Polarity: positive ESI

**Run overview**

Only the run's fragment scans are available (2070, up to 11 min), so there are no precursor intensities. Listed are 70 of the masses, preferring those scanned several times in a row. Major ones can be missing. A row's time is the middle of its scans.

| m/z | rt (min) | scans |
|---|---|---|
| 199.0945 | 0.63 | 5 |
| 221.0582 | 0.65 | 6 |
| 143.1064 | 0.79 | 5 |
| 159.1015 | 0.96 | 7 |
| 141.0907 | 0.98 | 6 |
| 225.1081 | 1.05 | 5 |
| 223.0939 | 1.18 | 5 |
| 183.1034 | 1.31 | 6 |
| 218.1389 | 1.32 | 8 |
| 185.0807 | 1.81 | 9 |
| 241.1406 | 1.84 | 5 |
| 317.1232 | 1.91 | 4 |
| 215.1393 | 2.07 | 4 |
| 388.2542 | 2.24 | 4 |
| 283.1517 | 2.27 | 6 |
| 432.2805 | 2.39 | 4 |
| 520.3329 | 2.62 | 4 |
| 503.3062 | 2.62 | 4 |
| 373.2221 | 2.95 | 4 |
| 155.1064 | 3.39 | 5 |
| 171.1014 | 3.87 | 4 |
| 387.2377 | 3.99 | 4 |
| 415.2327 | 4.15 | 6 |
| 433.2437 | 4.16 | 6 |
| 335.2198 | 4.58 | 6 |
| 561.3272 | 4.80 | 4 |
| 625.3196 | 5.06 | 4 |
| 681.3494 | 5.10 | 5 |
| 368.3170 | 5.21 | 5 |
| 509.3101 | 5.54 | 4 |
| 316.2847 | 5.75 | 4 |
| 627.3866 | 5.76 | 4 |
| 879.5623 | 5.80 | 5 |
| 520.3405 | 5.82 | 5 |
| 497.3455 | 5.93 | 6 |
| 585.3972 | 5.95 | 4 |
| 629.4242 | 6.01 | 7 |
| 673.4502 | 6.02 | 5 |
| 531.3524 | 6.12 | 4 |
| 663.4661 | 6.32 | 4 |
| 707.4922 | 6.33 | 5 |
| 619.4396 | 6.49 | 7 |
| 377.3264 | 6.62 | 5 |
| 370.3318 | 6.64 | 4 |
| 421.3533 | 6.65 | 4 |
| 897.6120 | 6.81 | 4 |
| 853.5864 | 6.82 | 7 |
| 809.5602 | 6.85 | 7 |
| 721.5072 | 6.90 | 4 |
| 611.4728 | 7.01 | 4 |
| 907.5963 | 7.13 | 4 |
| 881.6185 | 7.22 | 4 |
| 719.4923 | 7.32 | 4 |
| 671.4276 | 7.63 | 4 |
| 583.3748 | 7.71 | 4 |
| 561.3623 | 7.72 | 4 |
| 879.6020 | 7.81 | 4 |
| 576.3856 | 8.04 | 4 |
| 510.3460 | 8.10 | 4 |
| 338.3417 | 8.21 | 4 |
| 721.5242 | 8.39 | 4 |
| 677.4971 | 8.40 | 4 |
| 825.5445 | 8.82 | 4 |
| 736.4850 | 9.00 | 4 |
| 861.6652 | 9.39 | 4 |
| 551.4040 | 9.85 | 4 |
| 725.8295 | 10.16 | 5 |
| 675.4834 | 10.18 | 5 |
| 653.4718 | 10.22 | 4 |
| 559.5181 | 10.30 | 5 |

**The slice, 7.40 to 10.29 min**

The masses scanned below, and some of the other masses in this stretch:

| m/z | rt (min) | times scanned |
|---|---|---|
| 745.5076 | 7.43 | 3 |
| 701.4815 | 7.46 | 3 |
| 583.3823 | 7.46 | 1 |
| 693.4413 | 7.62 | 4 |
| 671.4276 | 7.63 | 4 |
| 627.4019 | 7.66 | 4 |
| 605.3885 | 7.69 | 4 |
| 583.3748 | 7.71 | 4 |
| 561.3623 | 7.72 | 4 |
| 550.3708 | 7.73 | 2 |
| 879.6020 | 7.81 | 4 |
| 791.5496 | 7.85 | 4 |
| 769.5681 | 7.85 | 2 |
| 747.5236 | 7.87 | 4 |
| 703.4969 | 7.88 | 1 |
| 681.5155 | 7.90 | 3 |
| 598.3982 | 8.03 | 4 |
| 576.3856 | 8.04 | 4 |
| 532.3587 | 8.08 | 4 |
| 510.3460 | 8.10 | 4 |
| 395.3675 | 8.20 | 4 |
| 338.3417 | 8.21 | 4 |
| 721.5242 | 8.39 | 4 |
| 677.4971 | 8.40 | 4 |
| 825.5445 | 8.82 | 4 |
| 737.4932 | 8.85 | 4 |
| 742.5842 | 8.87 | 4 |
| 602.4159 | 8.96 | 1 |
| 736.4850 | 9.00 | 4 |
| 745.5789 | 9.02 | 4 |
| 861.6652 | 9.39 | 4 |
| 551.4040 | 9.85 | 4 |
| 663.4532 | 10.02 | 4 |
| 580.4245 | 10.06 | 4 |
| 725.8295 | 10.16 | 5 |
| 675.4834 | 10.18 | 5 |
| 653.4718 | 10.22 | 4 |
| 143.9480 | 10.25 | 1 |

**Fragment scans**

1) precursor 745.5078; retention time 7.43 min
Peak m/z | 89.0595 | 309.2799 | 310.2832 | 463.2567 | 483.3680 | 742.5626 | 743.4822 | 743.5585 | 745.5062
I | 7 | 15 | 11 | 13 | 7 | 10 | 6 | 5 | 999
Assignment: The ion is C38H74NaO12+. This scan alone may not settle the call.

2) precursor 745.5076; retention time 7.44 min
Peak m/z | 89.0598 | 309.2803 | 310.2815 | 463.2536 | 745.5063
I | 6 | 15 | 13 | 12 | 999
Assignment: The ion is C38H74NaO12+. This scan alone may not settle the call.

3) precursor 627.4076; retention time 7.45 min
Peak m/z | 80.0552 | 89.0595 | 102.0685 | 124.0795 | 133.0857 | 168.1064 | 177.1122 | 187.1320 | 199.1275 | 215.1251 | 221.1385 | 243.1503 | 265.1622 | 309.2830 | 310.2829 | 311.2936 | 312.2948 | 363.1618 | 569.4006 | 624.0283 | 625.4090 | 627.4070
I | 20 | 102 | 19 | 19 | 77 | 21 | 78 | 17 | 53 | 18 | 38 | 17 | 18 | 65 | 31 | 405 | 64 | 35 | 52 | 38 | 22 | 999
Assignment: [M+Na]+ of C32H60O10; a weak lead is Tween 80, CCCCCCCCC=CCCCCCCCC(=O)OCCOCC(OCCO)C1OCC(OCCO)C1OCCO or something close to it. This scan alone may not settle the call.
Peak formulas, by exact mass:
  m/z 627.4070 precursor
  m/z 569.4006 C30H58NaO8+ (loss of C2H2O2)
  m/z 363.1618 C14H28NaO9+
  m/z 311.2936 C20H39O2+
  m/z 221.1385 C10H21O5+
  m/z 215.1251 C9H20NaO4+
  m/z 187.1320 C10H19O3+
  m/z 177.1122 C8H17O4+
  m/z 133.0857 C6H13O3+
  m/z 89.0595 C4H9O2+
Possible structures for C32H60O10 [M+Na]+ (probability):
  Tween 80, CCCCCCCCC=CCCCCCCCC(=O)OCCOCC(OCCO)C1OCC(OCCO)C1OCCO 0.32
  CCCCCCCCC=CCCCCCCCC(=O)OCCOCC(OCCO)C1OC(OCCO)CC1OCCO 0.10
  none of these 0.58

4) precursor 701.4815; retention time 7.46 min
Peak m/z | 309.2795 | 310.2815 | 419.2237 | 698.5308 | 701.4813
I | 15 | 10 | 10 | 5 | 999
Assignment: Likely CCCCCCCCC=CCCCCCCCC(=O)OCCOCCOCCOCCOCCOCCOCCOCCOCCO or a close isomer (C36H70O11, [M+Na]+).
Peak formulas, by exact mass:
  m/z 701.4813 precursor
  m/z 419.2237 C18H36NaO9+
  m/z 309.2795 C20H37O2+

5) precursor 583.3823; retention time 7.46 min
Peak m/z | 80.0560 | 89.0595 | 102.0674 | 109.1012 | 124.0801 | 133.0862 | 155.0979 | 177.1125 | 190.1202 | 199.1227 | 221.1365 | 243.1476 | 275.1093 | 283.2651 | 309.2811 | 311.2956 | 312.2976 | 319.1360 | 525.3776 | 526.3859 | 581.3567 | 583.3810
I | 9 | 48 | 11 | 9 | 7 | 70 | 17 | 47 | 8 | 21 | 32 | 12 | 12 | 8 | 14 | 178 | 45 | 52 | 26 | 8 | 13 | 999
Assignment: By mass alone: 133.0862 C6H13O3+, 109.1012 C8H13+, 89.0595 C4H9O2+. Possible markers: 133.0862 (polyethylene glycol unit), 89.0595 (polyethylene glycol unit). Formula: undetermined. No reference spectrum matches.

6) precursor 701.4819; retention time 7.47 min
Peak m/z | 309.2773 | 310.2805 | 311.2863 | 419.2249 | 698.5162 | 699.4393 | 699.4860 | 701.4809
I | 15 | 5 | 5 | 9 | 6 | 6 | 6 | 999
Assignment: Ion formula probably C36H70NaO11+. This scan alone may not settle the call.

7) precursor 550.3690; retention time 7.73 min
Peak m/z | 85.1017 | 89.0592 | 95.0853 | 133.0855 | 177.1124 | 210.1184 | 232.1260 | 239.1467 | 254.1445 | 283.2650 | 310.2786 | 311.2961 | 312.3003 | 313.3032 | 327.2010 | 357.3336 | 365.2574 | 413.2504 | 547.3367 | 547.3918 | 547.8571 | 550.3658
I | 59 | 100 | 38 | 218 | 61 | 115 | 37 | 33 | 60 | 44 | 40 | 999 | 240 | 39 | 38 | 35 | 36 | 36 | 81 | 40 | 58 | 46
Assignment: By mass alone: 133.0855 C6H13O3+, 89.0592 C4H9O2+, 85.1017 C6H13+. Possible markers: 133.0855 (polyethylene glycol unit). Formula: undetermined. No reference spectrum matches.

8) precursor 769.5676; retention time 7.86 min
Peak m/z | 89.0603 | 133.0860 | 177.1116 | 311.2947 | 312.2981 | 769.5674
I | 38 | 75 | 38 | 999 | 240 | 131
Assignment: [M+H]+ of C40H80O13; a weak lead is CCCCCCCCCCCCCCCCCC(=O)OCCOCCOCCOCCOCCOCCOCCOCCOCCOCCOCCO or something close to it.
Peak formulas, by exact mass:
  m/z 769.5674 precursor
  m/z 311.2947 C20H39O2+
  m/z 133.0860 C6H13O3+

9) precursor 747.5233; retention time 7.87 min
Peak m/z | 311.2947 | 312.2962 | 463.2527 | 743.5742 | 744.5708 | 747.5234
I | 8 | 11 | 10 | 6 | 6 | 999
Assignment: Ion formula probably C38H76NaO12+.

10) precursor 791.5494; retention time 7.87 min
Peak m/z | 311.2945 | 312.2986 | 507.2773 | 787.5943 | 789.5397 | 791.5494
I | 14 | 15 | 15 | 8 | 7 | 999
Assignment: Appears at about the same time as scan 8, and together they fit one molecule, C40H80O13, as [M+H]+ there and [M+Na]+ here. So this ion is probably C40H80NaO13+.

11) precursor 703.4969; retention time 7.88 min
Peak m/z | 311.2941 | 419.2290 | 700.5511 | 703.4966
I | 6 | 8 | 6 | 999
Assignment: The ion is C36H72NaO11+. This scan alone may not settle the call.

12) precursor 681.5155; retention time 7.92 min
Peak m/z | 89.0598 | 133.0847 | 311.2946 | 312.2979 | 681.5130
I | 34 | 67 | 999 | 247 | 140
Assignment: [M+H]+ of C36H72O11; a weak lead is CCCCCCCCCCCCCCCCCC(=O)OCCOCCOCCOCCOCCOCCOCCOCCOCCO or something close to it.
Peak formulas, by exact mass:
  m/z 681.5130 precursor
  m/z 311.2946 C20H39O2+

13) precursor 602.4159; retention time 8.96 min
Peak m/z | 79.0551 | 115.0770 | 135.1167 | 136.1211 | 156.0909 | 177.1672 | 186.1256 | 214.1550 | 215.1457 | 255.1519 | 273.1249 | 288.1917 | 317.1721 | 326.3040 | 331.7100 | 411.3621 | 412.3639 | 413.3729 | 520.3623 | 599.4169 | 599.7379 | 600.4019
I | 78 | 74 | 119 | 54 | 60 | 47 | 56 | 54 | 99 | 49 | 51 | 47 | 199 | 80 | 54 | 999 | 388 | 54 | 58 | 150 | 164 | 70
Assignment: By mass alone: 135.1167 C10H15+. Formula candidates: C34H56N3O6+ 0.17. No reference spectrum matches.

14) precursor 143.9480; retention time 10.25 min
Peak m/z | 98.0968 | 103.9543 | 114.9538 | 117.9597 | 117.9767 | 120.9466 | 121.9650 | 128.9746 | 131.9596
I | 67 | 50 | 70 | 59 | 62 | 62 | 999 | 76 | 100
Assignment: Reads as inorganic or metal-containing ion.

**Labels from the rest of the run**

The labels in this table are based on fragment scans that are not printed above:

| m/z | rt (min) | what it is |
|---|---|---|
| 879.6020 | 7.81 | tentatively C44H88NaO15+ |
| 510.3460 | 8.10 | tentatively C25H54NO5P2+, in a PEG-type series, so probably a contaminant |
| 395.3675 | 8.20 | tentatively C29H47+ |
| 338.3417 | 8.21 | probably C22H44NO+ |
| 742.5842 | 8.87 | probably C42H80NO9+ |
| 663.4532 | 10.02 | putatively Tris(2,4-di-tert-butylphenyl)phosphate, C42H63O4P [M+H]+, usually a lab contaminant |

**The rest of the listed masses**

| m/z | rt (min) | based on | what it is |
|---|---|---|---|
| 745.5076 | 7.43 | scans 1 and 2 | probably C38H74NaO12+ |
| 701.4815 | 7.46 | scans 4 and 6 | likely CCCCCCCCC=CCCCCCCCC(=O)OCCOCCOCCOCCOCCOCCOCCOCCOCCO or an isomer, C36H70O11 [M+Na]+, usually a lab contaminant |
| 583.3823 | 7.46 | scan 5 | unassigned |
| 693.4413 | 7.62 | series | likely a PEG-type polymer or detergent, in a series with steps of C2H4O |
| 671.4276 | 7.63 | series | likely a PEG-type polymer or detergent, in a series with steps of C2H4O |
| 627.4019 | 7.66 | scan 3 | tentatively Tween 80 or an isomer, C32H60O10 [M+Na]+, usually a lab contaminant |
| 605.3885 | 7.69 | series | likely a PEG-type polymer or detergent, in a series with steps of C2H4O |
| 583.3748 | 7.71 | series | likely a PEG-type polymer or detergent, in a series with steps of C2H4O |
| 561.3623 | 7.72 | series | likely a PEG-type polymer or detergent, in a series with steps of C2H4O |
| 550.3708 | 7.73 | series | likely a PEG-type polymer or detergent, in a series with steps of C2H4O |
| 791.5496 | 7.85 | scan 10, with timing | probably [M+Na]+ of the molecule that gives 769.5681 (C40H80O13), usually a lab contaminant |
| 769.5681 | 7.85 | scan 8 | tentatively CCCCCCCCCCCCCCCCCC(=O)OCCOCCOCCOCCOCCOCCOCCOCCOCCOCCOCCO or an isomer, C40H80O13 [M+H]+, usually a lab contaminant |
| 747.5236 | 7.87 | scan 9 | tentatively C38H76NaO12+ |
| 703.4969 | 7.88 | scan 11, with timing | probably [M+Na]+ of the molecule that gives 681.5155 (C36H72O11), usually a lab contaminant |
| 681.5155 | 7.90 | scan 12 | tentatively CCCCCCCCCCCCCCCCCC(=O)OCCOCCOCCOCCOCCOCCOCCOCCOCCO or an isomer, C36H72O11 [M+H]+, usually a lab contaminant |
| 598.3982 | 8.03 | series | likely a PEG-type polymer or detergent, in a series with steps of C2H4O |
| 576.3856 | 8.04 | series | likely a PEG-type polymer or detergent, in a series with steps of C2H4O |
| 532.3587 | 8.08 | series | likely a PEG-type polymer or detergent, in a series with steps of C2H4O |
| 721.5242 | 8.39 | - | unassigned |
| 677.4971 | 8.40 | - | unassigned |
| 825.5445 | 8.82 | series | likely a PEG-type polymer or detergent, in a series with steps of C2H4O |
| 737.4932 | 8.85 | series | likely a PEG-type polymer or detergent, in a series with steps of C2H4O |
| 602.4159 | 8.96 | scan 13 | unassigned |
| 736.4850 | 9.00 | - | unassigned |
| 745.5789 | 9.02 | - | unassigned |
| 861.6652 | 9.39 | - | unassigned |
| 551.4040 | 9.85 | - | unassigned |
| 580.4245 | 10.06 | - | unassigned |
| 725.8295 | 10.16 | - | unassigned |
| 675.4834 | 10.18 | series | likely a PEG-type polymer or detergent, in a series with steps of C2H4O |
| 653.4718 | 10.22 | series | likely a PEG-type polymer or detergent, in a series with steps of C2H4O |
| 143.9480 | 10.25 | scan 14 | probably an inorganic or metal-containing ion |

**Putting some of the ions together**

- At 7.85 min, 2 masses probably come from one molecule, tentatively CCCCCCCCCCCCCCCCCC(=O)OCCOCCOCCOCCOCCOCCOCCOCCOCCOCCOCCO or an isomer (C40H80O13), usually a lab contaminant: 769.5681 [M+H]+ and 791.5496 [M+Na]+.
- At 7.90 min, 2 masses probably come from one molecule, tentatively CCCCCCCCCCCCCCCCCC(=O)OCCOCCOCCOCCOCCOCCOCCOCCOCCO or an isomer (C36H72O11), usually a lab contaminant: 681.5155 [M+H]+ and 703.4969 [M+Na]+.